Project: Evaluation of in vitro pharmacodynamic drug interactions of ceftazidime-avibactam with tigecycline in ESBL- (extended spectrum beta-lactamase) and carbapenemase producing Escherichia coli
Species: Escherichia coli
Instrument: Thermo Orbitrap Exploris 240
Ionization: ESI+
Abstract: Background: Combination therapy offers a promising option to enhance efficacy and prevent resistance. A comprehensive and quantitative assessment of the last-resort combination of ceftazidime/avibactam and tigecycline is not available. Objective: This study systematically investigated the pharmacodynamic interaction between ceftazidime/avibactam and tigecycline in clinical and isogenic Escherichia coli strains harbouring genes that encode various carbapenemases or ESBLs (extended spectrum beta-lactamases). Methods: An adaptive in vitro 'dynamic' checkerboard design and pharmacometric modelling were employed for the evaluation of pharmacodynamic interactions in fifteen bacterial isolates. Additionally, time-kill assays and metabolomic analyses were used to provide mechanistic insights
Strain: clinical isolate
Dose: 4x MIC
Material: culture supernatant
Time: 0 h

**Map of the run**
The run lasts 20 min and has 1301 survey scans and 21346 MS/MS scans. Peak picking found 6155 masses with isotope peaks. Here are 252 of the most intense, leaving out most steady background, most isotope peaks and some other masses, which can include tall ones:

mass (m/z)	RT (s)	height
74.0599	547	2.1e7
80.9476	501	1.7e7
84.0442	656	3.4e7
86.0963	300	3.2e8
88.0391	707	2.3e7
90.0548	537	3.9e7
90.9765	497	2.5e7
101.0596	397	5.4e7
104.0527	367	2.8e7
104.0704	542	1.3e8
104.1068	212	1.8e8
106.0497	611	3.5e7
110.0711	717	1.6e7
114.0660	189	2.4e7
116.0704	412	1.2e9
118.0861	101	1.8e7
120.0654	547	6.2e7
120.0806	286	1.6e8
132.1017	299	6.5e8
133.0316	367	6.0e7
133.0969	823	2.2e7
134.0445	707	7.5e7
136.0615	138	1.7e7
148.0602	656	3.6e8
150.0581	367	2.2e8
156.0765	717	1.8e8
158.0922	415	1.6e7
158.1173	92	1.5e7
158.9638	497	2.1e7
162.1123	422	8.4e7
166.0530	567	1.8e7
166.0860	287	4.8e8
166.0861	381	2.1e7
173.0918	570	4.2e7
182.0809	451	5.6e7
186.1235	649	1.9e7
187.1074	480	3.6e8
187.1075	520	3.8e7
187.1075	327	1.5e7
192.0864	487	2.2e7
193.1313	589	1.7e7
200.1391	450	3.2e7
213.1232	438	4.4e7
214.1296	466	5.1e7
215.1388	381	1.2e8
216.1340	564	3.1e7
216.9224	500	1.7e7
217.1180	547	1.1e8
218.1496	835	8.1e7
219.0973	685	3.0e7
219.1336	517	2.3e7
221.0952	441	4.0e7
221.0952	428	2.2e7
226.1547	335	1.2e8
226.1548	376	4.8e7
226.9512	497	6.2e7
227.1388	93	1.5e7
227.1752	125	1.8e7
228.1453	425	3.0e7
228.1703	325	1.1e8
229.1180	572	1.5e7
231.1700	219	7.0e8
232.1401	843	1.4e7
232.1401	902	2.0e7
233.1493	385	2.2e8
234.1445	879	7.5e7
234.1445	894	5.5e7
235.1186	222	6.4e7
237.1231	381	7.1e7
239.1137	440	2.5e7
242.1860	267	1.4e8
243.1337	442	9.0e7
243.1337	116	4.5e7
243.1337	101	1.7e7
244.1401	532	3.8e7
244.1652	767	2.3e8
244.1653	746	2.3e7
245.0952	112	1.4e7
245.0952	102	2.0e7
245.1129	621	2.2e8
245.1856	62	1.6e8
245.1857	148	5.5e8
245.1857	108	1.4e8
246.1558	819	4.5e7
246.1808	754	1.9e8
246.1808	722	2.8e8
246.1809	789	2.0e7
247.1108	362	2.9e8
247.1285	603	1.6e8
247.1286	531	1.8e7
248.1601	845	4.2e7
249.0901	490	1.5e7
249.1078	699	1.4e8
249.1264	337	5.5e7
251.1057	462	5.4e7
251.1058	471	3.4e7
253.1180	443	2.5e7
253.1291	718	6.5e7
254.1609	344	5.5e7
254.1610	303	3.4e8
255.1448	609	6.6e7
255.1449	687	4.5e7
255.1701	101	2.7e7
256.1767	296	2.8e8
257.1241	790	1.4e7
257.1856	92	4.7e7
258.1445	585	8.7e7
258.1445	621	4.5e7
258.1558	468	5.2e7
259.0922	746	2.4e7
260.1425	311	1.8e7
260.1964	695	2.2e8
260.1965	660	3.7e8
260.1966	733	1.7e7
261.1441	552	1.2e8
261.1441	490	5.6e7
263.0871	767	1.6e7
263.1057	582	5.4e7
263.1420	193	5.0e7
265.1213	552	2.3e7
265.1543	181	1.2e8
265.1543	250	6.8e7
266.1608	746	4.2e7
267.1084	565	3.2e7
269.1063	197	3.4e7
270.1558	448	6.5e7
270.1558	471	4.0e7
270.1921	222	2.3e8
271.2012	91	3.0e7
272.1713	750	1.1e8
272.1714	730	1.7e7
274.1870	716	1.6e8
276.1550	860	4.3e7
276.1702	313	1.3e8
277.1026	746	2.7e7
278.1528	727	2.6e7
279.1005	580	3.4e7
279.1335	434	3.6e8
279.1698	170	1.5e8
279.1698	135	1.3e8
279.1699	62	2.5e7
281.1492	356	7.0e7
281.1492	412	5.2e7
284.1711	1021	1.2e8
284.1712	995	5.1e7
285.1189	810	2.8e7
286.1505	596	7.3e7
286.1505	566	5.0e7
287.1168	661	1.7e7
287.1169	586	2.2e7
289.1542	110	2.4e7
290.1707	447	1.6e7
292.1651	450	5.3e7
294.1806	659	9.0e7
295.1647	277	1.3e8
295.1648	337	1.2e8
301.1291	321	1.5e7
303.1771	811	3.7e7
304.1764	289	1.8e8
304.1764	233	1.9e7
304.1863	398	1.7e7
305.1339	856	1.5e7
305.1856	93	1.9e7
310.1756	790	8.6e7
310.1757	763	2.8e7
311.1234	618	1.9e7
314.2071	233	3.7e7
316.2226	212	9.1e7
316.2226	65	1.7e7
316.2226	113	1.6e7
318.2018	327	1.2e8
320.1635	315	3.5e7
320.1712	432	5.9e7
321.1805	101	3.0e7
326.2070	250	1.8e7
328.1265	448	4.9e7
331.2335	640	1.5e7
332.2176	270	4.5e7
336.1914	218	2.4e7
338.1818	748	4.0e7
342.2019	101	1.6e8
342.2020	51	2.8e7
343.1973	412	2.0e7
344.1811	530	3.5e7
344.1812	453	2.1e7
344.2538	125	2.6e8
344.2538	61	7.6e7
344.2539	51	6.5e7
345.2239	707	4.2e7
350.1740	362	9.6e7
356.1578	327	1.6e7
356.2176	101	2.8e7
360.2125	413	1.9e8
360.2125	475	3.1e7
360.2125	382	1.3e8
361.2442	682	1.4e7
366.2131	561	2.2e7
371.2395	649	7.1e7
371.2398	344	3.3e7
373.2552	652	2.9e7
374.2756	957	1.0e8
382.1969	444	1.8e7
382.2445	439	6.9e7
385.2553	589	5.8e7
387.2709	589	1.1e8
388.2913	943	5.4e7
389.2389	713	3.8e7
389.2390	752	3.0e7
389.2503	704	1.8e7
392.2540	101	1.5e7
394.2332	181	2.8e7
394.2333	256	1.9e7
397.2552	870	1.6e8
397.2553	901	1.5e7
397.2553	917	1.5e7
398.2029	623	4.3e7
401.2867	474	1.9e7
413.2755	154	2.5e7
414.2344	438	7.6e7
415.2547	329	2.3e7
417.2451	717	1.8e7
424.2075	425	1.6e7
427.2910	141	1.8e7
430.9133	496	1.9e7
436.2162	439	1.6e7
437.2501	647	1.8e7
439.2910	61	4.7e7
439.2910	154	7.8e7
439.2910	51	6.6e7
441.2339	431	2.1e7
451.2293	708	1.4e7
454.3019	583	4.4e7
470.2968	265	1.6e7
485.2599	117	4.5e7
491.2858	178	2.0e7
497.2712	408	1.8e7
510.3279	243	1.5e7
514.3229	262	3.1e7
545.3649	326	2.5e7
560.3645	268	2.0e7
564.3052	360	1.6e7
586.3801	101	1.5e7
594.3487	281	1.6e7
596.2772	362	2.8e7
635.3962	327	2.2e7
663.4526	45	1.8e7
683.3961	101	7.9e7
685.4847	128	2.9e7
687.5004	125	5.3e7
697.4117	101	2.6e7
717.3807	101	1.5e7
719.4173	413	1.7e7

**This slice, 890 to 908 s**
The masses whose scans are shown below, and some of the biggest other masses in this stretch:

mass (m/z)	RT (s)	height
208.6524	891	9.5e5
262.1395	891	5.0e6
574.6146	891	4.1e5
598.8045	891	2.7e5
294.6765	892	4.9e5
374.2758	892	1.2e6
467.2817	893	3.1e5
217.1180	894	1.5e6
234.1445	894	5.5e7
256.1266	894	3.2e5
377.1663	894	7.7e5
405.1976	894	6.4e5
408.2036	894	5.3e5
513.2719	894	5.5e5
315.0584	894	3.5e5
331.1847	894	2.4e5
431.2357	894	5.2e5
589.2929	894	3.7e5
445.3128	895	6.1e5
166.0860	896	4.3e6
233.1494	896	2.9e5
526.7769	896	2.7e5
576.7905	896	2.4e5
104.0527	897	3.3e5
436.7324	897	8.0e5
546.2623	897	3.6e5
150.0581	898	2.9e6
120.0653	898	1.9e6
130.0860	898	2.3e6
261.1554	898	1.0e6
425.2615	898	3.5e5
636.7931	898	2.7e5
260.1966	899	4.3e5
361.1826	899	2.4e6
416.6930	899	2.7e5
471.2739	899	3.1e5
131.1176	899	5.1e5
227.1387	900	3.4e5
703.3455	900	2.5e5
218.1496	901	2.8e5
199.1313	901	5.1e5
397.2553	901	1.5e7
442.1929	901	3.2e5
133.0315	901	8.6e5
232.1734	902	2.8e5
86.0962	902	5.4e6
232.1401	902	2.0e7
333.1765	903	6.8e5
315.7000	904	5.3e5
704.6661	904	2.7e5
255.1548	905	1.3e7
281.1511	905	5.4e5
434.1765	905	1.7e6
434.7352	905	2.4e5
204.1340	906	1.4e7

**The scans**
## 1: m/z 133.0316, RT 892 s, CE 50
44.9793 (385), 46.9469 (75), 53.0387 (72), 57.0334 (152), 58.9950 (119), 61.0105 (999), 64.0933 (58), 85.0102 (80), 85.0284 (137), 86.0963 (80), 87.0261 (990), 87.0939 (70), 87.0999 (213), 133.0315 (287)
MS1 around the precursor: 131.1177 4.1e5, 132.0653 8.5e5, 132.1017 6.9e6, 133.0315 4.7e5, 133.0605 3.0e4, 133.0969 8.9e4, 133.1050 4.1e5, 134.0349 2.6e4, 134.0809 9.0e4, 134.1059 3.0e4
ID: C5H9O2S+; most likely C5H8O2S as [M+H]+. No structure assigned. Confidence 0.73. The spectrum may be mixed.
Chance of each structure for C5H8O2S [M+H]+:
- 3-methylsulfanyloxolan-2-one, CSC1CCOC1=O 19%
- not listed 81%
Peaks:
- 44.9793 CHS+
- 53.0387 C4H5+
- 57.0334 C3H5O+
- 58.9950 C2H3S+
- 61.0105 C2H5S+
- 85.0102 C4H5S+
- 85.0284 C4H5O2+
- 87.0261 C4H7S+
- 133.0315 C5H9O2S+ (precursor)

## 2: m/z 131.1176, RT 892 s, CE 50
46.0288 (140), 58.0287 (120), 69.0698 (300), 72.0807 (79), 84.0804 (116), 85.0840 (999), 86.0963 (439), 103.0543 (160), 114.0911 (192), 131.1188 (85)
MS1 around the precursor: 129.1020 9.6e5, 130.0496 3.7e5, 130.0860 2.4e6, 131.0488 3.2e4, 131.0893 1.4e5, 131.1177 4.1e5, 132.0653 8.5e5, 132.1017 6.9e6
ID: Ion formula C6H15N2O+; adduct and structure open. Confidence 1.00. Likely class: Carboxylic acids and derivatives.
Peaks:
- 46.0288 CH4NO+
- 58.0287 C2H4NO+
- 69.0698 C5H9+
- 72.0807 C4H10N+
- 84.0804 C5H10N+
- 86.0963 C5H12N+
- 114.0911 C6H12NO+
- 131.1188 C6H15N2O+ (precursor)

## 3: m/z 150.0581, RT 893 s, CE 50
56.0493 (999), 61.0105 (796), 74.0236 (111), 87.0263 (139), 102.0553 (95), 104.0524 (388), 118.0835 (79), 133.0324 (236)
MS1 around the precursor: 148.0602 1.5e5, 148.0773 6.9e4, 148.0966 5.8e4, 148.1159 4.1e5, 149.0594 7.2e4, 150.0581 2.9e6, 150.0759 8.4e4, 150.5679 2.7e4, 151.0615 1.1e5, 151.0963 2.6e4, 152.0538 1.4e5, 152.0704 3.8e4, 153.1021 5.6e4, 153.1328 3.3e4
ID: C5H11NO2S, seen as [M+H]+. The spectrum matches Methionine, CSCCC(N)C(=O)O (MSI level 2). Isomers are not excluded. Class: Organic acids and derivatives / Carboxylic acids and derivatives.
Peaks:
- 56.0493 C3H6N+
- 61.0105 C2H5S+
- 74.0236 C2H4NO2+
- 87.0263 C4H7S+
- 102.0553 C4H8NO2+
- 104.0524 C4H10NS+
- 133.0324 C5H9O2S+

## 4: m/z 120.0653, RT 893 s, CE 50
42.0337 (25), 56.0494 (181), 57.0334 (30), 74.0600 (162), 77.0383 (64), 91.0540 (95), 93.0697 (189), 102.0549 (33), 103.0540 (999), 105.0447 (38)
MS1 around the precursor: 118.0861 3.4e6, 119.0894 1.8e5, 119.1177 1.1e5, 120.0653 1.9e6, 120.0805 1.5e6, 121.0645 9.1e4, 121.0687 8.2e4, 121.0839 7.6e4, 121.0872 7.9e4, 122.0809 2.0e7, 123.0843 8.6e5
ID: Ion formula C4H10NO3+; adduct and structure open.

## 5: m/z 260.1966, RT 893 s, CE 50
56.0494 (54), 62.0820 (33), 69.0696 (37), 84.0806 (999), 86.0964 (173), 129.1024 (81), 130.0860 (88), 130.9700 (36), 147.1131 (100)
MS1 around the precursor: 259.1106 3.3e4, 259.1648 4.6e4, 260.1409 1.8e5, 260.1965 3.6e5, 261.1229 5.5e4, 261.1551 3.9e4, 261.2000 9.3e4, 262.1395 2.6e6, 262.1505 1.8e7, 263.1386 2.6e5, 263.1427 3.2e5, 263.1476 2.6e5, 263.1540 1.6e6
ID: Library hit: H-Lys-Leu-OH; C12H25N3O3; [M+H]+; CC(C)CC(NC(=O)C(N)CCCCN)C(=O)O. Alternative with the same formula: Lysyl-Isoleucine (CCC(C)C(NC(=O)C(N)CCCCN)C(=O)O). Belongs to Carboxylic acids and derivatives.
Peaks:
- 56.0494 C3H6N+
- 84.0806 C5H10N+
- 86.0964 C5H12N+
- 129.1024 C6H13N2O+
- 130.0860 C6H12NO2+
- 147.1131 C6H15N2O2+

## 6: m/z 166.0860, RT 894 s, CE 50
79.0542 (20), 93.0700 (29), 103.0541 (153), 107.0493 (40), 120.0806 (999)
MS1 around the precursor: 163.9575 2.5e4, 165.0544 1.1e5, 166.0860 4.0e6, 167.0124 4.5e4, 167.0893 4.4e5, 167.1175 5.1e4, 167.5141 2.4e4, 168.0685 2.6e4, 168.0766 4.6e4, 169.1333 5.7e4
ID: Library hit: Phenylalanine; C9H11NO2; [M+H]+; c1ccccc1CC(N)C(=O)O. Class: Organic acids and derivatives > Carboxylic acids and derivatives.
Peaks:
- 79.0542 C6H7+
- 93.0700 C7H9+
- 103.0541 C8H7+
- 107.0493 C7H7O+
- 120.0806 C8H10N+

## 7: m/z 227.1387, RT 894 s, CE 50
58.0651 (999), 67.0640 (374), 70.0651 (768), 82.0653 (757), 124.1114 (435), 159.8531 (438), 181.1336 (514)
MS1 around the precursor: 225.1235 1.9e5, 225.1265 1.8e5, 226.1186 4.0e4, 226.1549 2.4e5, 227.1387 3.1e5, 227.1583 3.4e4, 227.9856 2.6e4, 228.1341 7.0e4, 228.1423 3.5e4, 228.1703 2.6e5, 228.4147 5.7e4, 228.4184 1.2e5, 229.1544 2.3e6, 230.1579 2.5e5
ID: C11H19N2O3+; most likely C11H18N2O3 as [M+H]+. No structure assigned. Confidence 0.82. Likely class: Carboxylic acids and derivatives.
Peaks:
- 58.0651 C3H8N+
- 70.0651 C4H8N+
- 82.0653 C5H8N+
- 124.1114 C8H14N+
- 181.1336 C10H17N2O+

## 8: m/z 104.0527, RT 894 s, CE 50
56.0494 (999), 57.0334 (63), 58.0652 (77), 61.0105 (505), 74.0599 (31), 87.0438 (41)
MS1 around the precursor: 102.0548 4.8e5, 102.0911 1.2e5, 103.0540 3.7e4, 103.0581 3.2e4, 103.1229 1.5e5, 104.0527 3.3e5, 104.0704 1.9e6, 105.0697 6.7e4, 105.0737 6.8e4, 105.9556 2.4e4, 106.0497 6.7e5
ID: Ion formula C4H10NS+; adduct and structure open. May be an in-source fragment. Confidence 1.00.
Peaks:
- 56.0494 C3H6N+
- 58.0652 C3H8N+
- 61.0105 C2H5S+

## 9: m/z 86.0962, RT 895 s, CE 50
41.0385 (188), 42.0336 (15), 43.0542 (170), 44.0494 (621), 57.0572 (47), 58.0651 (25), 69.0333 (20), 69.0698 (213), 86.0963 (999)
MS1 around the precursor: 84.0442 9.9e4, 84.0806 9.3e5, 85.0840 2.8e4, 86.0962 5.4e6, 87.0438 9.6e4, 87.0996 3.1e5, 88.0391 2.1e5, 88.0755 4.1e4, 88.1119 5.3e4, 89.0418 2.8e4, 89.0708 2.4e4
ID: Ion formula C5H12N+; adduct and structure open. May be an in-source fragment. Confidence 1.00.
Peaks:
- 41.0385 C3H5+
- 43.0542 C3H7+
- 44.0494 C2H6N+
- 58.0651 C3H8N+
- 69.0698 C5H9+
- 86.0963 C5H12N+ (precursor)

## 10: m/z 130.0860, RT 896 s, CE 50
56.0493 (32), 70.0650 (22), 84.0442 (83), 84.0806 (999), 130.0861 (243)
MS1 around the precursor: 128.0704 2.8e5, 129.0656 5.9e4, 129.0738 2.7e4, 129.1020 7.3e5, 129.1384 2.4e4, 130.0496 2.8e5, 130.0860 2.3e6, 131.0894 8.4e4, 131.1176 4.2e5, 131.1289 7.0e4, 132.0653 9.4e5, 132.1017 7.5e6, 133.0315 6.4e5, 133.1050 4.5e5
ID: Ion formula C6H12NO2+; adduct and structure open. Confidence 1.00. Likely class: Carboxylic acids and derivatives. May be an in-source fragment.
Peaks:
- 84.0442 C4H6NO+
- 84.0806 C5H10N+
- 130.0861 C6H12NO2+ (precursor)

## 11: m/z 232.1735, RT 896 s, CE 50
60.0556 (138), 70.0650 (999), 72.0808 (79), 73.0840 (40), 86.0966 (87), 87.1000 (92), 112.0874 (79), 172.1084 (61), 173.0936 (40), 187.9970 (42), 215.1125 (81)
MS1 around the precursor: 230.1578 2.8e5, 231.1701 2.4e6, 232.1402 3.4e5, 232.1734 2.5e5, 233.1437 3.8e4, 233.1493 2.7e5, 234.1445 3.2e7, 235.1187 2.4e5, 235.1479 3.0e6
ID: C11H23N2O3+; most likely C11H22N2O3 as [M+H]+. No structure assigned. Confidence 0.78. Likely class: Carboxylic acids and derivatives. What was isolated is the M+1 isotope of that ion. The spectrum may be mixed.

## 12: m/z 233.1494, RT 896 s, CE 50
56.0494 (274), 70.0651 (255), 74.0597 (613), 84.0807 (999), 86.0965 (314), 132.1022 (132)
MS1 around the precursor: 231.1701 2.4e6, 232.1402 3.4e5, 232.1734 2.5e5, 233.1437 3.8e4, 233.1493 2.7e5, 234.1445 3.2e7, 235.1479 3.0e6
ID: By mass alone: 132.1022 C6H14NO2+, 86.0965 C5H12N+, 84.0807 C5H10N+, 74.0597 C3H8NO+, 70.0651 C4H8N+, 56.0494 C3H6N+. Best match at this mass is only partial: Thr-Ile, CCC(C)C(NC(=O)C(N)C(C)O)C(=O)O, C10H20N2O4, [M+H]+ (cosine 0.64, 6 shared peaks).

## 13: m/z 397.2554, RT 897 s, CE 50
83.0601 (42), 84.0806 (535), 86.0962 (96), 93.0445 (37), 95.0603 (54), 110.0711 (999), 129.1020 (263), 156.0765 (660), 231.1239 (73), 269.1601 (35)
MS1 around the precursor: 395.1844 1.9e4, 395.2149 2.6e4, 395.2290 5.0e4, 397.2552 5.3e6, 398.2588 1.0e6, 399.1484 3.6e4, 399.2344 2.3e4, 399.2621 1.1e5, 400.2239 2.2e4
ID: Tentatively CC(C)CC(NC(=O)C(Cc1cnc[nH]1)NC(=O)C(N)CCCCN)C(=O)O or a related isomer (C18H32N6O4, [M+H]+). Confidence 0.53. Likely class: Polypeptides.
Peaks:
- 83.0601 C4H7N2+
- 84.0806 C5H10N+
- 86.0962 C5H12N+
- 95.0603 C5H7N2+
- 110.0711 C5H8N3+
- 129.1020 C6H13N2O+
- 156.0765 C6H10N3O2+

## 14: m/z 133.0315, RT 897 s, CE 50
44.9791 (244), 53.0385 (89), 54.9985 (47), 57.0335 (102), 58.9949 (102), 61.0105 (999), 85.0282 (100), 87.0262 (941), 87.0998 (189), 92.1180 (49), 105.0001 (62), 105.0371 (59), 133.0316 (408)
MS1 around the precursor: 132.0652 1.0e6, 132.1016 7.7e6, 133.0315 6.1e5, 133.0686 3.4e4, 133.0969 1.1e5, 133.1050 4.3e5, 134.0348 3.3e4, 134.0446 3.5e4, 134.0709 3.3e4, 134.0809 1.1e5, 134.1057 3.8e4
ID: C5H9O2S+; most likely C5H8O2S as [M+H]+. No structure assigned. Confidence 0.73. The spectrum may be mixed.
Chance of each structure for C5H8O2S [M+H]+:
- 3-methylsulfanyloxolan-2-one, CSC1CCOC1=O 19%
- not listed 81%
Peaks:
- 44.9791 CHS+
- 53.0385 C4H5+
- 57.0335 C3H5O+
- 58.9949 C2H3S+
- 61.0105 C2H5S+
- 85.0282 C4H5O2+
- 87.0262 C4H7S+
- 105.0001 C3H5O2S+
- 105.0371 C4H9OS+
- 133.0316 C5H9O2S+ (precursor)

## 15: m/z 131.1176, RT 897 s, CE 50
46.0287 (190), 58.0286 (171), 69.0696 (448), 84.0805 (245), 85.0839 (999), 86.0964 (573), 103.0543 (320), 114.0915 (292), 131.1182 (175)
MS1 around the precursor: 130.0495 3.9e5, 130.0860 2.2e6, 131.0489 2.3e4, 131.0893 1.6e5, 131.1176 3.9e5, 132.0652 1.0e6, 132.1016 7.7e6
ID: Ion formula C6H15N2O+; adduct and structure open. Confidence 1.00. Likely class: Carboxylic acids and derivatives.
Peaks:
- 46.0287 CH4NO+
- 58.0286 C2H4NO+
- 69.0696 C5H9+
- 84.0805 C5H10N+
- 86.0964 C5H12N+
- 114.0915 C6H12NO+
- 131.1182 C6H15N2O+ (precursor)

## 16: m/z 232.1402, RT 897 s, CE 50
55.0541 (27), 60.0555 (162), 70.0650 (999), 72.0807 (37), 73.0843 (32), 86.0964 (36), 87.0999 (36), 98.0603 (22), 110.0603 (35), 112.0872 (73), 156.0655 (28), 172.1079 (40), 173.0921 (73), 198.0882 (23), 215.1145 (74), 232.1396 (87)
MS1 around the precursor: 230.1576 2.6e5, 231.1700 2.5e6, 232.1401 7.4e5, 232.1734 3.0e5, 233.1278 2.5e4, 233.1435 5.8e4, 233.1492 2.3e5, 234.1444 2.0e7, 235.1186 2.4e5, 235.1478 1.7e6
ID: Tentatively Arginylglycine, N=C(N)NCCCC(N)C(=O)NCC(=O)O or a related isomer (C8H17N5O3, [M+H]+). Confidence 0.64. Likely class: Carboxylic acids and derivatives.
Peaks:
- 70.0650 C4H8N+
- 112.0872 C5H10N3+
- 172.1079 C7H14N3O2+
- 173.0921 C7H13N2O3+
- 215.1145 C8H15N4O3+
- 232.1396 C8H18N5O3+ (precursor)

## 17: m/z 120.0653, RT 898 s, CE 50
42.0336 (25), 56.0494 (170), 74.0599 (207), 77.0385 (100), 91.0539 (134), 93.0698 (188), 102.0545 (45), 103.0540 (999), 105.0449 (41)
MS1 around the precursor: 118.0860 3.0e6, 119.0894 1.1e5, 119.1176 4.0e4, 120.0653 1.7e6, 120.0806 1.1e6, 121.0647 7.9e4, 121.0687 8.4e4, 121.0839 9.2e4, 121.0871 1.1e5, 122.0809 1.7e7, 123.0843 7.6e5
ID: Ion formula C4H10NO3+; adduct and structure open.

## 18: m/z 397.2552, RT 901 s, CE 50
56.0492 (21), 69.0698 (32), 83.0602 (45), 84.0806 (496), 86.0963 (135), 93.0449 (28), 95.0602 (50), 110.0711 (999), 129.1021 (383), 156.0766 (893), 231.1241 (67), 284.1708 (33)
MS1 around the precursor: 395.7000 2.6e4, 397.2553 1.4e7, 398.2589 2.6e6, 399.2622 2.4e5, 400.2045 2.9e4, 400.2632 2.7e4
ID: Tentatively CC(C)CC(NC(=O)C(Cc1cnc[nH]1)NC(=O)C(N)CCCCN)C(=O)O or a related isomer (C18H32N6O4, [M+H]+). Confidence 0.53. Likely class: Polypeptides.
Peaks:
- 83.0602 C4H7N2+
- 84.0806 C5H10N+
- 86.0963 C5H12N+
- 95.0602 C5H7N2+
- 110.0711 C5H8N3+
- 129.1021 C6H13N2O+
- 156.0766 C6H10N3O2+

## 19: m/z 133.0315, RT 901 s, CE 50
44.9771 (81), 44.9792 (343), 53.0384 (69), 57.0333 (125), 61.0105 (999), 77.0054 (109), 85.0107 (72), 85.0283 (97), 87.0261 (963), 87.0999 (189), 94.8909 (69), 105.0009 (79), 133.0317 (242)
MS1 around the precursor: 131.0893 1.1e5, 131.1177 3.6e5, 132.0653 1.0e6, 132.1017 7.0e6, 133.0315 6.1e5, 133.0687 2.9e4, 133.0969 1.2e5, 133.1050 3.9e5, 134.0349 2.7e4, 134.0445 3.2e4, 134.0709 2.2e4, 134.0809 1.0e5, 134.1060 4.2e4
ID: C5H9O2S+; most likely C5H8O2S as [M+H]+. No structure assigned. Confidence 0.90.
Chance of each structure for C5H8O2S [M+H]+:
- 3-methylsulfanyloxolan-2-one, CSC1CCOC1=O 42%
- not listed 58%
Peaks:
- 44.9792 CHS+
- 53.0384 C4H5+
- 57.0333 C3H5O+
- 61.0105 C2H5S+
- 77.0054 C2H5OS+
- 85.0107 C4H5S+
- 85.0283 C4H5O2+
- 87.0261 C4H7S+
- 105.0009 C3H5O2S+
- 133.0317 C5H9O2S+ (precursor)

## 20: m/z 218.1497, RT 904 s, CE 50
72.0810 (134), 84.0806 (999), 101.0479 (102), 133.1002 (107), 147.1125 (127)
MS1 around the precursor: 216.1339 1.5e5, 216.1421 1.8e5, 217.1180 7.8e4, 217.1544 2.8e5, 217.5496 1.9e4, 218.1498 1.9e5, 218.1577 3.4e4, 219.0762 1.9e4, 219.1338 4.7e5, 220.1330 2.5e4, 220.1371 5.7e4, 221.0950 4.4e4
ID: Ion formula probably C9H20N3O3+. Confidence 0.56. Likely class: Carboxylic acids and derivatives.
Peaks:
- 72.0810 C4H10N+
- 84.0806 C5H10N+
- 147.1125 C6H15N2O2+

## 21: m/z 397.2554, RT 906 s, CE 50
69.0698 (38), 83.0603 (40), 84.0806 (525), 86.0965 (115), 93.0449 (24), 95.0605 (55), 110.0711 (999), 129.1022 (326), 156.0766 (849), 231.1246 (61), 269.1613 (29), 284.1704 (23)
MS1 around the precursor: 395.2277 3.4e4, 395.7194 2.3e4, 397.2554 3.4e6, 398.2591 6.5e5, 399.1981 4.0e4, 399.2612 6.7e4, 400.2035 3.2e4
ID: Tentatively CC(C)CC(NC(=O)C(Cc1cnc[nH]1)NC(=O)C(N)CCCCN)C(=O)O or a related isomer (C18H32N6O4, [M+H]+). Confidence 0.53. Likely class: Polypeptides.
Peaks:
- 84.0806 C5H10N+
- 86.0965 C5H12N+
- 95.0605 C5H7N2+
- 110.0711 C5H8N3+
- 129.1022 C6H13N2O+
- 156.0766 C6H10N3O2+

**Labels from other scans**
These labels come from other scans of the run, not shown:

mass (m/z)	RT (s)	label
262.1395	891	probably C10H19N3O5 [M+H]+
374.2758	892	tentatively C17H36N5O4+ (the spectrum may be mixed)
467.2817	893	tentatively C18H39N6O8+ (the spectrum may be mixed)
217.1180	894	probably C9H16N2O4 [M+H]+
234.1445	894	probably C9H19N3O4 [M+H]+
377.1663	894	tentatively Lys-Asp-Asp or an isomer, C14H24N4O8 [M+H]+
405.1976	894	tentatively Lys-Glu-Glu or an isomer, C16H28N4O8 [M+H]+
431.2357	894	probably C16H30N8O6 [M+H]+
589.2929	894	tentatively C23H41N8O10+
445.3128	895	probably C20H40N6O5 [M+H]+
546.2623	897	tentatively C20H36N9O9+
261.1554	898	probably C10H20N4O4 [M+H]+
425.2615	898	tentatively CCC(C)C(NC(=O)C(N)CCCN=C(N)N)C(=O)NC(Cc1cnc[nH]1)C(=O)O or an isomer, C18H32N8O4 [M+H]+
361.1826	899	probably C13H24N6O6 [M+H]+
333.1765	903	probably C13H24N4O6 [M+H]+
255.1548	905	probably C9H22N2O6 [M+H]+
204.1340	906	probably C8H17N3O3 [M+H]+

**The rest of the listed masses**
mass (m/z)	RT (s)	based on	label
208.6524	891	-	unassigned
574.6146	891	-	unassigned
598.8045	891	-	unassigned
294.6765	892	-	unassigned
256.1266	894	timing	probably [M+Na]+ of the molecule that gives 234.1445 (C9H19N3O4)
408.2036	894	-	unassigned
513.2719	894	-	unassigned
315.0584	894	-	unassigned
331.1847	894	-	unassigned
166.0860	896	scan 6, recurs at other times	putatively Phenylalanine, C9H11NO2 [M+H]+ (perhaps background, or a peak's tail)
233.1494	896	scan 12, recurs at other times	unassigned (perhaps background, or a peak's tail)
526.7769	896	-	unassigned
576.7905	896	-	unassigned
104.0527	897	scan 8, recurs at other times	C4H10NS+ (perhaps background, or a peak's tail)
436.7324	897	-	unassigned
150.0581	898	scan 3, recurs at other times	putatively Methionine, C5H11NO2S [M+H]+ (perhaps background, or a peak's tail)
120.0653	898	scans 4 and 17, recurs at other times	probably C4H10NO3+ (perhaps background, or a peak's tail)
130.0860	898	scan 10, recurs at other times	C6H12NO2+ (perhaps background, or a peak's tail)
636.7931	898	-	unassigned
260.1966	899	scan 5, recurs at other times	putatively H-Lys-Leu-OH or an isomer, C12H25N3O3 [M+H]+ (perhaps background, or a peak's tail)
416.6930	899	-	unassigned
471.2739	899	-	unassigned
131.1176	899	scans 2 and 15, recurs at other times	C6H15N2O+ (perhaps background, or a peak's tail)
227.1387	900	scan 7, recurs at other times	probably C11H18N2O3 [M+H]+ (perhaps background, or a peak's tail)
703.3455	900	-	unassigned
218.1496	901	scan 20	tentatively C9H20N3O3+
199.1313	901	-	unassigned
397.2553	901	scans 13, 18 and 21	tentatively CC(C)CC(NC(=O)C(Cc1cnc[nH]1)NC(=O)C(N)CCCCN)C(=O)O or an isomer, C18H32N6O4 [M+H]+
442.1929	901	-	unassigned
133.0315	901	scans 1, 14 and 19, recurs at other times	probably C5H8O2S [M+H]+ (the spectrum may be mixed) (perhaps background, or a peak's tail)
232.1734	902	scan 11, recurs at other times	perhaps an isotope peak of C11H23N2O3+ (perhaps background, or a peak's tail)
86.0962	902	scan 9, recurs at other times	C5H12N+ (perhaps background, or a peak's tail)
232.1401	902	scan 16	tentatively Arginylglycine or an isomer, C8H17N5O3 [M+H]+
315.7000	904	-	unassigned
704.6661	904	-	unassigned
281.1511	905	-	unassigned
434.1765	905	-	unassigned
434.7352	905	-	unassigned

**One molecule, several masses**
- At 894 s, 2 masses probably come from one molecule, C9H19N3O4: 234.1445 [M+H]+ and 256.1266 [M+Na]+.